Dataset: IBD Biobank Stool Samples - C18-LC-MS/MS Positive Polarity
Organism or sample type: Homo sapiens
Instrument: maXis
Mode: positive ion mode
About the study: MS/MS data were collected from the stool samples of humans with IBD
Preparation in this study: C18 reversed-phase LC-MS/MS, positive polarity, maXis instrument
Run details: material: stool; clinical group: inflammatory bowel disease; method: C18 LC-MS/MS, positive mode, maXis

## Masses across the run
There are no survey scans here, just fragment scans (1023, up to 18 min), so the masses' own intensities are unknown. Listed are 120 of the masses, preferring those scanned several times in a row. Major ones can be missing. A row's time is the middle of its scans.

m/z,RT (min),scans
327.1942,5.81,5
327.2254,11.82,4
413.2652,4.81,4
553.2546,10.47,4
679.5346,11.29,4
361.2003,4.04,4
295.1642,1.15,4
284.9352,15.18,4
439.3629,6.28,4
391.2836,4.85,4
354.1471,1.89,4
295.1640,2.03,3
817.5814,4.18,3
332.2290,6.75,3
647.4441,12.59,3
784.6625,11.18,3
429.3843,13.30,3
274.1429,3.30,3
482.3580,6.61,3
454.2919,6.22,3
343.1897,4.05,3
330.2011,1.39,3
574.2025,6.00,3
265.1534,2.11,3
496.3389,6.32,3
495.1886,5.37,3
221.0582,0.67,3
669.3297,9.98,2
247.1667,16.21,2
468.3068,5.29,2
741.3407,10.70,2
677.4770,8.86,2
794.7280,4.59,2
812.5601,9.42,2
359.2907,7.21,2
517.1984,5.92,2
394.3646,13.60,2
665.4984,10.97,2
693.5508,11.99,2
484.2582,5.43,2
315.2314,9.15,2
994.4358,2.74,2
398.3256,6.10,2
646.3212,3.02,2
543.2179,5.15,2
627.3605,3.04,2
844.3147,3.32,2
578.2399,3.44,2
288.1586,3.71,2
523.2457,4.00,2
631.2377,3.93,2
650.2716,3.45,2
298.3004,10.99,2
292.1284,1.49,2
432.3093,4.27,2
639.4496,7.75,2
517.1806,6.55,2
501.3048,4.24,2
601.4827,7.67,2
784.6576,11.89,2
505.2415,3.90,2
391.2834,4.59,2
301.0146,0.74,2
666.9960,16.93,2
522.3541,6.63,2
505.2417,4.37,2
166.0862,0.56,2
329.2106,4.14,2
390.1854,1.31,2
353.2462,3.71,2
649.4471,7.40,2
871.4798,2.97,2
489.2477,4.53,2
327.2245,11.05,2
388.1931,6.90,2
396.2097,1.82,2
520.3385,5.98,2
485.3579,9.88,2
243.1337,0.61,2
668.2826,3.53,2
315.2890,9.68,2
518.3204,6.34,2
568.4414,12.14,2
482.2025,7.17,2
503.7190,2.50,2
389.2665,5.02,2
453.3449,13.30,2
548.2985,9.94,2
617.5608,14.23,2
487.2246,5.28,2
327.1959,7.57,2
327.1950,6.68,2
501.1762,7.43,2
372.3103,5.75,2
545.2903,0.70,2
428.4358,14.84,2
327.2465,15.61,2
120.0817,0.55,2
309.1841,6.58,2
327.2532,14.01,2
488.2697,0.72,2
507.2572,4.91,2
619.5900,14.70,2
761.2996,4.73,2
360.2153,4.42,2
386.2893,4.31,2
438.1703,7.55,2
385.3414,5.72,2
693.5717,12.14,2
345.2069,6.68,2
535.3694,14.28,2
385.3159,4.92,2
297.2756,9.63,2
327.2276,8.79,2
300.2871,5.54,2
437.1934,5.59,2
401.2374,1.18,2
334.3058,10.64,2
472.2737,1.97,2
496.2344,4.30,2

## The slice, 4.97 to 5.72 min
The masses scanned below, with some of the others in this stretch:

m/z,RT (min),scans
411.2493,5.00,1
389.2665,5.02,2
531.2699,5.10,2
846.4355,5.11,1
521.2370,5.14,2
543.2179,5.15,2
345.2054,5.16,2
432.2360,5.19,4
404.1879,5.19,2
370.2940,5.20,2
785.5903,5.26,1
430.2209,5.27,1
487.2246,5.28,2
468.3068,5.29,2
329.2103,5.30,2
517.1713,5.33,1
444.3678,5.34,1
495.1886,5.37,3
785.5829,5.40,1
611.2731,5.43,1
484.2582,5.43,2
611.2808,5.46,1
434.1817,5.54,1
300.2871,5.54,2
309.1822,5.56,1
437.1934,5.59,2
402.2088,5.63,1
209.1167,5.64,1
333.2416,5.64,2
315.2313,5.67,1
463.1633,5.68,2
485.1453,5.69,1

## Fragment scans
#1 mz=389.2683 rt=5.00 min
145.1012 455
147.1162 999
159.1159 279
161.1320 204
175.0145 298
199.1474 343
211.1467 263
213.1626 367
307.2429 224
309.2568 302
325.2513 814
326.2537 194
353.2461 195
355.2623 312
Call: Ion formula C24H37O4+; adduct and structure open. (p = 1.00). Class: Steroids and steroid derivatives.
Peak formulas, by exact mass: 353.2461 = C24H33O2+ (loss of 2 H2O); 325.2513 = C23H33O+ (loss of CH2O2 + H2O); 309.2568 = C23H33+ (loss of CH4O4); 213.1626 = C16H21+; 211.1467 = C16H19+; 199.1474 = C15H19+; 161.1320 = C12H17+; 159.1159 = C12H15+; 147.1162 = C11H15+; 145.1012 = C11H13+

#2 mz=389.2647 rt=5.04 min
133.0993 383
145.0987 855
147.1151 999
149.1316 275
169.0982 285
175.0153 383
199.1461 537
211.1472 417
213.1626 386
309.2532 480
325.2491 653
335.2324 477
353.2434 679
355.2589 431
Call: Ion formula C24H37O4+; adduct and structure open. This scan alone may not settle the call.

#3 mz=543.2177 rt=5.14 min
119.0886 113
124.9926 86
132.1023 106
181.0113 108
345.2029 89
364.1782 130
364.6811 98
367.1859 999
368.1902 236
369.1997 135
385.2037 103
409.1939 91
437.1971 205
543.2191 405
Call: Tentative composition C27H36NaO10+. (p = 0.55).
Peak formulas, by exact mass: 543.2191 = C27H36NaO10+ (precursor); 409.1939 = C23H30NaO5+; 369.1997 = C21H30NaO4+; 367.1859 = C21H28NaO4+; 181.0113 = C8H5O5+

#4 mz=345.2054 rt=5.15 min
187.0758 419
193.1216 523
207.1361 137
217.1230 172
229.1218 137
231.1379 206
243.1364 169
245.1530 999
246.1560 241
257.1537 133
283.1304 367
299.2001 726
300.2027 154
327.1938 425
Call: Ion formula C21H29O4+; adduct and structure open. (p = 1.00).
Peak formulas, by exact mass: 327.1938 = C21H27O3+ (loss of H2O); 299.2001 = C20H27O2+ (loss of CH2O2); 283.1304 = C18H19O3+; 257.1537 = C17H21O2+ (loss of C4H8O2); 245.1530 = C16H21O2+; 243.1364 = C16H19O2+; 231.1379 = C15H19O2+; 229.1218 = C15H17O2+; 207.1361 = C13H19O2+; 193.1216 = C12H17O2+; 187.0758 = C12H11O2+

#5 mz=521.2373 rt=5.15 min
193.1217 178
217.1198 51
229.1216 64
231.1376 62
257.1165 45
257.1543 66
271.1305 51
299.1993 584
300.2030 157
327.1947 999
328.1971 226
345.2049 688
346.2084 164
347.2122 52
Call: Likely formula C27H36O10 ([M+H]+, ion C27H37O10+). (p = 0.94).
Structure candidates for C27H36O10 [M+H]+, most likely first: 0.42 CCCCCc1cc(O)c2c(c1)OC(C)(C)C1CCC(C(=O)OC3OC(C(=O)O)C(O)C(O)C3O)=CC21; 0.05 CCCCCc1cc(OC2OC(C(=O)O)C(O)C(O)C2O)c2c(c1)OC(C)(C)C1CCC(C(=O)O)=CC21; 0.53 something else
Peak formulas, by exact mass: 345.2049 = C21H29O4+; 327.1947 = C21H27O3+; 299.1993 = C20H27O2+; 271.1305 = C17H19O3+; 257.1165 = C16H17O3+; 231.1376 = C15H19O2+; 229.1216 = C15H17O2+; 217.1198 = C14H17O2+; 193.1217 = C12H17O2+

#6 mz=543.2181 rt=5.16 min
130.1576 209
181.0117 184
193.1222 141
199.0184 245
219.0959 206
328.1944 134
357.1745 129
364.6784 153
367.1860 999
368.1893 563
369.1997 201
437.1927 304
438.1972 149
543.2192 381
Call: Appears at about the same time as scan 5, and together they fit one molecule, C27H36O10, as [M+H]+ there and [M+Na]+ here. That would make the ion C27H36NaO10+.
Peak formulas, by exact mass: 369.1997 = C21H30NaO4+; 367.1860 = C21H28NaO4+; 357.1745 = C14H29O10+; 193.1222 = C12H17O2+; 181.0117 = C8H5O5+

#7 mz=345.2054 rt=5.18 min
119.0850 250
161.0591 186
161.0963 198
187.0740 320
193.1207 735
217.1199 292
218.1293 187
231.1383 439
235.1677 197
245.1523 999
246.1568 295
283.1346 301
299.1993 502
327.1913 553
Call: Ion formula C21H29O4+; adduct and structure open. (p = 1.00).
Peak formulas, by exact mass: 327.1913 = C21H27O3+ (loss of H2O); 299.1993 = C20H27O2+ (loss of CH2O2); 245.1523 = C16H21O2+; 235.1677 = C15H23O2+; 231.1383 = C15H19O2+; 218.1293 = C14H18O2+•; 217.1199 = C14H17O2+; 193.1207 = C12H17O2+; 187.0740 = C12H11O2+; 161.0963 = C11H13O+; 161.0591 = C10H9O2+; 119.0850 = C9H11+

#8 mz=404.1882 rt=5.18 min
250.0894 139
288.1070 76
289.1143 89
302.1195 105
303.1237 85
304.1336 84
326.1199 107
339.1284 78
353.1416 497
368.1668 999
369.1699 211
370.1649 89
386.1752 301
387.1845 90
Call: Mass differences fit H2O to 386.1752, 2 H2O to 368.1668. No formula scored well. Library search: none.

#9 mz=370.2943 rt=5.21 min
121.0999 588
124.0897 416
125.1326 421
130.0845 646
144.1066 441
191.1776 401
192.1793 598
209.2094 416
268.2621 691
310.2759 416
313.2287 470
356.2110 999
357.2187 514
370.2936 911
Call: Tentative composition C21H40NO4+. Much of the strong signal is not assigned to this ion.

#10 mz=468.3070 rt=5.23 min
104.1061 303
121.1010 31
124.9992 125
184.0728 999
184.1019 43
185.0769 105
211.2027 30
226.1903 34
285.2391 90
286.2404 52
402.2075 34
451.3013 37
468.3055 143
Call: lysophosphatidylcholine; LPC 14:0; C22H46NO7P; [M+H]+.
Peak formulas, by exact mass: 468.3055 = C22H47NO7P+ (precursor); 285.2391 = C17H33O3+; 184.0728 = C5H15NO4P+; 124.9992 = C2H6O4P+; 104.1061 = C5H14NO+

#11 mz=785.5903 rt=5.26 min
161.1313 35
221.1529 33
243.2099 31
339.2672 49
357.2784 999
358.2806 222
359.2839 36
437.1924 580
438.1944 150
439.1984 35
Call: Tentative composition C48H81O8+. (p = 0.59).
Structure candidates for C24H40O4 [2M+H]+, most likely first: 0.24 Hyodeoxycholic acid, CC(CCC(=O)O)C1CCC2C3CC(O)C4CC(O)CCC4(C)C3CCC12C; 0.06 ChenoDeoxyCholic acid, CC(CCC(=O)O)C1CCC2C3C(O)CC4CC(O)CCC4(C)C3CCC12C; 0.05 Deoxycholic acid, CC(CCC(=O)O)C1CCC2C3CCC4CC(O)CCC4(C)C3CC(O)C12C; 0.03 1beta,3alpha-Dihydroxy-5beta-cholan-24-oic Acid, CC(CCC(=O)O)C1CCC2C3CCC4CC(O)CC(O)C4(C)C3CCC12C; 0.03 CC(CCC(=O)O)C1CCC2C3CCC4CC(O)CCC4(C)C3C(O)CC12C; 0.59 something else
Peak formulas, by exact mass: 357.2784 = C24H37O2+; 339.2672 = C24H35O+

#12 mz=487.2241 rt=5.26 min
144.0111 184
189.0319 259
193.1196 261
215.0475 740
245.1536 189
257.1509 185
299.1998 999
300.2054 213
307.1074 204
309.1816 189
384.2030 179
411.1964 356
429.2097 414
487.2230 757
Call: No formula scored well. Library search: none.

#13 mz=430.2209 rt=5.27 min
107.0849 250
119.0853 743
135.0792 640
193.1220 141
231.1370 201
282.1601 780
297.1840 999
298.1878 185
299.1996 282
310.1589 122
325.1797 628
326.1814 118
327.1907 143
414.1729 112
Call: By mass alone: 119.0853 C9H11+, 107.0849 C8H11+. No formula scored well. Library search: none.

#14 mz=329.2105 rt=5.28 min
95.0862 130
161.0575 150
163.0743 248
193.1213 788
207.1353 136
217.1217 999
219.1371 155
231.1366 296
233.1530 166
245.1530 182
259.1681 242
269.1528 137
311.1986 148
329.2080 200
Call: Ion formula C21H29O3+; adduct and structure open. (p = 1.00).
Peak formulas, by exact mass: 329.2080 = C21H29O3+ (precursor); 311.1986 = C21H27O2+ (loss of H2O); 269.1528 = C18H21O2+ (loss of C3H8O); 259.1681 = C17H23O2+ (loss of C4H6O); 245.1530 = C16H21O2+ (loss of C5H8O); 233.1530 = C15H21O2+ (loss of C6H8O); 231.1366 = C15H19O2+ (loss of C6H10O); 219.1371 = C14H19O2+; 217.1217 = C14H17O2+; 207.1353 = C13H19O2+; 193.1213 = C12H17O2+; 163.0743 = C10H11O2+; 95.0862 = C7H11+

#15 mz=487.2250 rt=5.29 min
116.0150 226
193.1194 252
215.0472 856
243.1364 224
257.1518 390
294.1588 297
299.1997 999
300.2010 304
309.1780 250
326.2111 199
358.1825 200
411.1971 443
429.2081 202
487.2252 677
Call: Mass differences fit C5H7NO3 to 358.1825. No formula scored well. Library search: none.

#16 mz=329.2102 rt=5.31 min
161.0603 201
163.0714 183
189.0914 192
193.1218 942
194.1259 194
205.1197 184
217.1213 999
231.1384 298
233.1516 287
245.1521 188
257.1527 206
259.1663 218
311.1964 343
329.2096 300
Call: Ion formula C21H29O3+; adduct and structure open. (p = 1.00).
Peak formulas, by exact mass: 329.2096 = C21H29O3+ (precursor); 311.1964 = C21H27O2+ (loss of H2O); 259.1663 = C17H23O2+ (loss of C4H6O); 257.1527 = C17H21O2+ (loss of C4H8O); 245.1521 = C16H21O2+ (loss of C5H8O); 233.1516 = C15H21O2+ (loss of C6H8O); 231.1384 = C15H19O2+ (loss of C6H10O); 217.1213 = C14H17O2+; 205.1197 = C13H17O2+; 193.1218 = C12H17O2+; 189.0914 = C12H13O2+

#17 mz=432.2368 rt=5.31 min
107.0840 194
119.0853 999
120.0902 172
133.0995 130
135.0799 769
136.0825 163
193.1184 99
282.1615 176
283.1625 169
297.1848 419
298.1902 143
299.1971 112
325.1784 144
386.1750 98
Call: By mass alone: 119.0853 C9H11+. No formula scored well. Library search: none.

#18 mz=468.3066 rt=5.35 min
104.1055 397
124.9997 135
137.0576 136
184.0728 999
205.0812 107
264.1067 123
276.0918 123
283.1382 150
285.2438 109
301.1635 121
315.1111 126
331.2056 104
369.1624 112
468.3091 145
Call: lysophosphatidylcholine; LPC 14:0; C22H46NO7P; [M+H]+. Branching and the place of the chain on the backbone are not determined.
Peak formulas, by exact mass: 468.3091 = C22H47NO7P+ (precursor); 285.2438 = C20H31N+•; 184.0728 = C5H15NO4P+; 124.9997 = C2H6O4P+; 104.1055 = C5H14NO+

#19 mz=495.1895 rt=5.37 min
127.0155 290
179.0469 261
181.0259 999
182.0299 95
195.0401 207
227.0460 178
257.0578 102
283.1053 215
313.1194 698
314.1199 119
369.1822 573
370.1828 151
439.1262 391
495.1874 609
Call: Mass differences fit C4H8 to 439.1262. No formula scored well. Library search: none.

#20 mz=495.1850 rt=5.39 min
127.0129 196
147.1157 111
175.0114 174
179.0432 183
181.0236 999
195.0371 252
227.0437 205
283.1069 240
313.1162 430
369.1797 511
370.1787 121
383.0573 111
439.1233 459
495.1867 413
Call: Mass differences fit C4H8 to 439.1233. By mass alone: 147.1157 C11H15+. No formula scored well. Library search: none.

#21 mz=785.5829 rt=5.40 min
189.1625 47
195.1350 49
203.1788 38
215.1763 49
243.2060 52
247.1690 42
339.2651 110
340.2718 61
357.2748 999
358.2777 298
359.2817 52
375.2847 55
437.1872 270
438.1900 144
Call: Tentative composition C48H81O8+. (p = 0.59).
Structure candidates for C24H40O4 [2M+H]+, most likely first: 0.24 Hyodeoxycholic acid, CC(CCC(=O)O)C1CCC2C3CC(O)C4CC(O)CCC4(C)C3CCC12C; 0.06 ChenoDeoxyCholic acid, CC(CCC(=O)O)C1CCC2C3C(O)CC4CC(O)CCC4(C)C3CCC12C; 0.05 Deoxycholic acid, CC(CCC(=O)O)C1CCC2C3CCC4CC(O)CCC4(C)C3CC(O)C12C; 0.03 1beta,3alpha-Dihydroxy-5beta-cholan-24-oic Acid, CC(CCC(=O)O)C1CCC2C3CCC4CC(O)CC(O)C4(C)C3CCC12C; 0.03 CC(CCC(=O)O)C1CCC2C3CCC4CC(O)CCC4(C)C3C(O)CC12C; 0.59 something else
Peak formulas, by exact mass: 375.2847 = C24H39O3+; 357.2748 = C24H37O2+; 339.2651 = C24H35O+; 247.1690 = C16H23O2+; 189.1625 = C14H21+

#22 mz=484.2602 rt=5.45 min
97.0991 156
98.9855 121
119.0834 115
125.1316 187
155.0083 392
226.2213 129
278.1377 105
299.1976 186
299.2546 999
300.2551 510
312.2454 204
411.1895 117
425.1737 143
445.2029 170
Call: By mass alone: 125.1316 C9H17+. No formula scored well. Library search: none.

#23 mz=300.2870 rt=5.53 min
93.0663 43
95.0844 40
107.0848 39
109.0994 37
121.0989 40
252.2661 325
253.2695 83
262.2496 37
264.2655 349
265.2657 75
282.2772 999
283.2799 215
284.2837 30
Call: SPB 18:1;O2, C18H37NO2, [M+H]+ (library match). The places of the oxygens and of any double bond are not determined. Class: sphingoid base.
Peak formulas, by exact mass: 282.2772 = C18H36NO+ (loss of H2O); 264.2655 = C18H34N+ (loss of 2 H2O); 252.2661 = C17H34N+ (loss of CH4O2); 109.0994 = C8H13+; 107.0848 = C8H11+; 95.0844 = C7H11+

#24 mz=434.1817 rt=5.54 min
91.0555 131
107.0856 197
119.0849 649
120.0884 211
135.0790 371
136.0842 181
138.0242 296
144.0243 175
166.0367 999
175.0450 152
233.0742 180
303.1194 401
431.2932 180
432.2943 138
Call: By mass alone: 119.0849 C9H11+, 107.0856 C8H11+. No formula scored well. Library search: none.

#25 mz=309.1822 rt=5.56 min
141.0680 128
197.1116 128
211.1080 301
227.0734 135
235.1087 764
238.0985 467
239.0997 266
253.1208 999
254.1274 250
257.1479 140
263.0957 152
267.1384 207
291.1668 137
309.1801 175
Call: Candidate ion formulas, none certain: C21H25O2+, score 0.47. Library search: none.

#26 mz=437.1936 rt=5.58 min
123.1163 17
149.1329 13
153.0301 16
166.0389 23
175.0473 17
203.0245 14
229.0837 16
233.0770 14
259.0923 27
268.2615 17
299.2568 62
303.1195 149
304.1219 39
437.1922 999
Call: Tentative composition C24H30NaO6+. This scan alone may not settle the call. (p = 0.83).
Structure candidates for C24H30O6 [M+Na]+, most likely first: 0.19 Eplerenone, COC(=O)C1CC2=CC(=O)CCC2(C)C23OC2CC2(C)C(CCC24CCC(=O)O4)C13; 0.08 Dimethyldibenzylidene sorbitol, Cc1ccc(C2OC3COC(c4ccc(C)c(C)c4)OC3C(C(O)CO)O2)cc1C; 0.04 CCc1ccc(C2OC3COC(c4ccc(CC)cc4)OC3C(C(O)CO)O2)cc1; 0.03 Cc1cc(C)cc(C2OC3COC(c4cc(C)cc(C)c4)OC3C(C(O)CO)O2)c1; 0.66 something else
Peak formulas, by exact mass: 437.1922 = C24H30NaO6+ (precursor); 259.0923 = C13H16NaO4+; 233.0770 = C11H14NaO4+; 166.0389 = C10H7NaO+•; 153.0301 = C9H6NaO+; 149.1329 = C11H17+; 123.1163 = C9H15+

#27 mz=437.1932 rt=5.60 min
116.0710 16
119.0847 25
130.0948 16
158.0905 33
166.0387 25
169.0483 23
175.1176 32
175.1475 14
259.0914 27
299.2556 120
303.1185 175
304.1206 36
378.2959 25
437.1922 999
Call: Tentative composition C24H30NaO6+. (p = 0.84).
Structure candidates for C24H30O6 [M+Na]+, most likely first: 0.26 Eplerenone, COC(=O)C1CC2=CC(=O)CCC2(C)C23OC2CC2(C)C(CCC24CCC(=O)O4)C13; 0.11 Dimethyldibenzylidene sorbitol, Cc1ccc(C2OC3COC(c4ccc(C)c(C)c4)OC3C(C(O)CO)O2)cc1C; 0.06 CCc1ccc(C2OC3COC(c4ccc(CC)cc4)OC3C(C(O)CO)O2)cc1; 0.04 Cc1cc(C)cc(C2OC3COC(c4cc(C)cc(C)c4)OC3C(C(O)CO)O2)c1; 0.53 something else
Peak formulas, by exact mass: 437.1922 = C24H30NaO6+ (precursor); 303.1185 = C15H20NaO5+; 259.0914 = C13H16NaO4+; 175.1475 = C13H19+; 169.0483 = C8H9O4+; 166.0387 = C10H7NaO+•; 119.0847 = C9H11+

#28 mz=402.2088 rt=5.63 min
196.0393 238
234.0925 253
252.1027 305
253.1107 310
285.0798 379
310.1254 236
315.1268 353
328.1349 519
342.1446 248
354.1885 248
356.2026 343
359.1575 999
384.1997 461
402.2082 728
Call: Mass differences fit CH2O2 to 356.2026. No formula scored well. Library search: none.

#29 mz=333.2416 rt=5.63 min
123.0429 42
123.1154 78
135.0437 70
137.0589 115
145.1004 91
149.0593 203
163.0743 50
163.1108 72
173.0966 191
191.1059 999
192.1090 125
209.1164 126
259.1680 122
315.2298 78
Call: Likely formula C21H32O3 ([M+H]+, ion C21H33O3+). (p = 0.76).
Structure candidates for C21H32O3 [M+H]+, most likely first: 0.09 CCC(O)CCc1cc(O)c(CC=C(C)CCC=C(C)C)c(O)c1 (in silico); 0.05 CC(C)=CCCC(C)=CCc1c(O)cc(CCCCCO)cc1O; 0.03 CCC(O)CCc1cc(O)c2c(c1)OC1(C)CCCC(C)(C)C1C2 (in silico); 0.83 something else
Peak formulas, by exact mass: 315.2298 = C21H31O2+ (loss of H2O); 259.1680 = C17H23O2+ (loss of C4H10O); 209.1164 = C12H17O3+; 191.1059 = C12H15O2+; 163.1108 = C11H15O+; 163.0743 = C10H11O2+; 149.0593 = C9H9O2+; 145.1004 = C11H13+; 137.0589 = C8H9O2+; 135.0437 = C8H7O2+; 123.1154 = C9H15+; 123.0429 = C7H7O2+

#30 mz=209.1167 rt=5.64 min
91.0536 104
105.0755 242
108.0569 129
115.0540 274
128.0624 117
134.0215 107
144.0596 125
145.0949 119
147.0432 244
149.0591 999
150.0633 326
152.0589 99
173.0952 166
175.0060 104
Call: Likely formula C12H16O3 ([M+H]+, ion C12H17O3+). (p = 0.79).
Peak formulas, by exact mass: 173.0952 = C12H13O+ (loss of 2 H2O); 149.0591 = C9H9O2+ (loss of C3H8O); 147.0432 = C9H7O2+; 128.0624 = C10H8+•; 115.0540 = C9H7+; 108.0569 = C7H8O+•; 91.0536 = C7H7+

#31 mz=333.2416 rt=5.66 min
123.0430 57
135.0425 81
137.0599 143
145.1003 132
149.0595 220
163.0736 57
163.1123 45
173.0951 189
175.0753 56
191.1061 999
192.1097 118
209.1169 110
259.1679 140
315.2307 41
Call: Ion formula C21H33O3+; adduct and structure open. (p = 1.00).
Peak formulas, by exact mass: 315.2307 = C21H31O2+ (loss of H2O); 259.1679 = C17H23O2+ (loss of C4H10O); 209.1169 = C12H17O3+; 191.1061 = C12H15O2+; 175.0753 = C11H11O2+; 173.0951 = C12H13O+; 163.0736 = C10H11O2+; 149.0595 = C9H9O2+; 145.1003 = C11H13+; 137.0599 = C8H9O2+; 135.0425 = C8H7O2+; 123.0430 = C7H7O2+

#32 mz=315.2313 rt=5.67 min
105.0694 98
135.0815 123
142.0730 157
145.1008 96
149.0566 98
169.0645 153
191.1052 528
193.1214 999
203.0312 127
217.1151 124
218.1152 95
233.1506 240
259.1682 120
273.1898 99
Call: Ion formula C21H31O2+; adduct and structure open. (p = 0.97).
Structure candidates for C21H30O2 [M+H]+, most likely first: 0.14 Isotetrahydrocannabinol, C=C(C)C1CCC2(C)CC1c1c(O)cc(CCCCC)cc1O2; 0.09 delta9-Tetrahydrocannabinol, CCCCCc1cc(O)c2c(c1)OC(C)(C)C1CCC(C)=CC21; 0.08 CCCCCc1cc(O)c2c(c1)OC1(C)CC=C(C(C)C)C2C1; 0.06 CCCCCc1cc(O)c2c(c1)OC1(C)CCC(=C(C)C)C2C1; 0.04 Abnormal cannabidiol, C=C(C)C1CCC(C)=CC1c1c(O)cc(O)cc1CCCCC; 0.59 something else
Peak formulas, by exact mass: 259.1682 = C17H23O2+ (loss of C4H8); 233.1506 = C15H21O2+ (loss of C6H10); 193.1214 = C12H17O2+; 191.1052 = C12H15O2+; 169.0645 = C12H9O+; 145.1008 = C11H13+; 105.0694 = C8H9+

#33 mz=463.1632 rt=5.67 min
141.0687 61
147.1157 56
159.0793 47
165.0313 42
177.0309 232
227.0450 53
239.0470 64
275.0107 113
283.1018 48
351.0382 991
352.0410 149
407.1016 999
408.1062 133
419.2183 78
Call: Mass differences fit C4H8 to 407.1016. By mass alone: 147.1157 C11H15+, 141.0687 C11H9+. No formula scored well. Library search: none.

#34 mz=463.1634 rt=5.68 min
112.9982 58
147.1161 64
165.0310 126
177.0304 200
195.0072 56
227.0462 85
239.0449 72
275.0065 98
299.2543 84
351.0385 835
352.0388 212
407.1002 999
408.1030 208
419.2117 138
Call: Mass differences fit C4H8 to 407.1002. By mass alone: 147.1161 C11H15+. No formula scored well. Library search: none.

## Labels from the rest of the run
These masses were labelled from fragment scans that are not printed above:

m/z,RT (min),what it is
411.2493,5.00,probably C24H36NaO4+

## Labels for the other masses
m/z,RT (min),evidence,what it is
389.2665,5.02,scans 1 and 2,C24H37O4+
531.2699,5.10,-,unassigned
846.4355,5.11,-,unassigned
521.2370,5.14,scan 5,probably C27H36O10 [M+H]+
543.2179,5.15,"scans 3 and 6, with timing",probably [M+Na]+ of the molecule that gives 521.2370 (C27H36O10)
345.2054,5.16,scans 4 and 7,C21H29O4+
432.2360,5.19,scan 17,unassigned
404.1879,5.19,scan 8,unassigned
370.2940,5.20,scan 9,tentatively C21H40NO4+ (the spectrum may be mixed)
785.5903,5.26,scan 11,tentatively C48H81O8+
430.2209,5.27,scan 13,unassigned
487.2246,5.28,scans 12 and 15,unassigned
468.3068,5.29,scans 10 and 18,"LPC 14:0, C22H46NO7P [M+H]+"
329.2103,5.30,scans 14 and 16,C21H29O3+
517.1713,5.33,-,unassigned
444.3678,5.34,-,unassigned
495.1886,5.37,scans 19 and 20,unassigned
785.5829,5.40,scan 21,tentatively C48H81O8+
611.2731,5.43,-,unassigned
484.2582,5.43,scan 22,unassigned
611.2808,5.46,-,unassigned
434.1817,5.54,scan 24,unassigned
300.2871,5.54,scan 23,"putatively SPB 18:1;O2, C18H37NO2 [M+H]+"
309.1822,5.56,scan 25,unassigned
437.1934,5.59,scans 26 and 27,tentatively C24H30NaO6+
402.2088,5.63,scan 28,unassigned
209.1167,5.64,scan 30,probably C12H16O3 [M+H]+
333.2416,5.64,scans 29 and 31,probably C21H32O3 [M+H]+
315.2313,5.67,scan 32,C21H31O2+
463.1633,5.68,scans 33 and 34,unassigned
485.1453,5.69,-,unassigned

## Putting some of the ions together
- At 5.14 min, 2 masses probably come from one molecule, C27H36O10: 521.2370 [M+H]+ and 543.2179 [M+Na]+.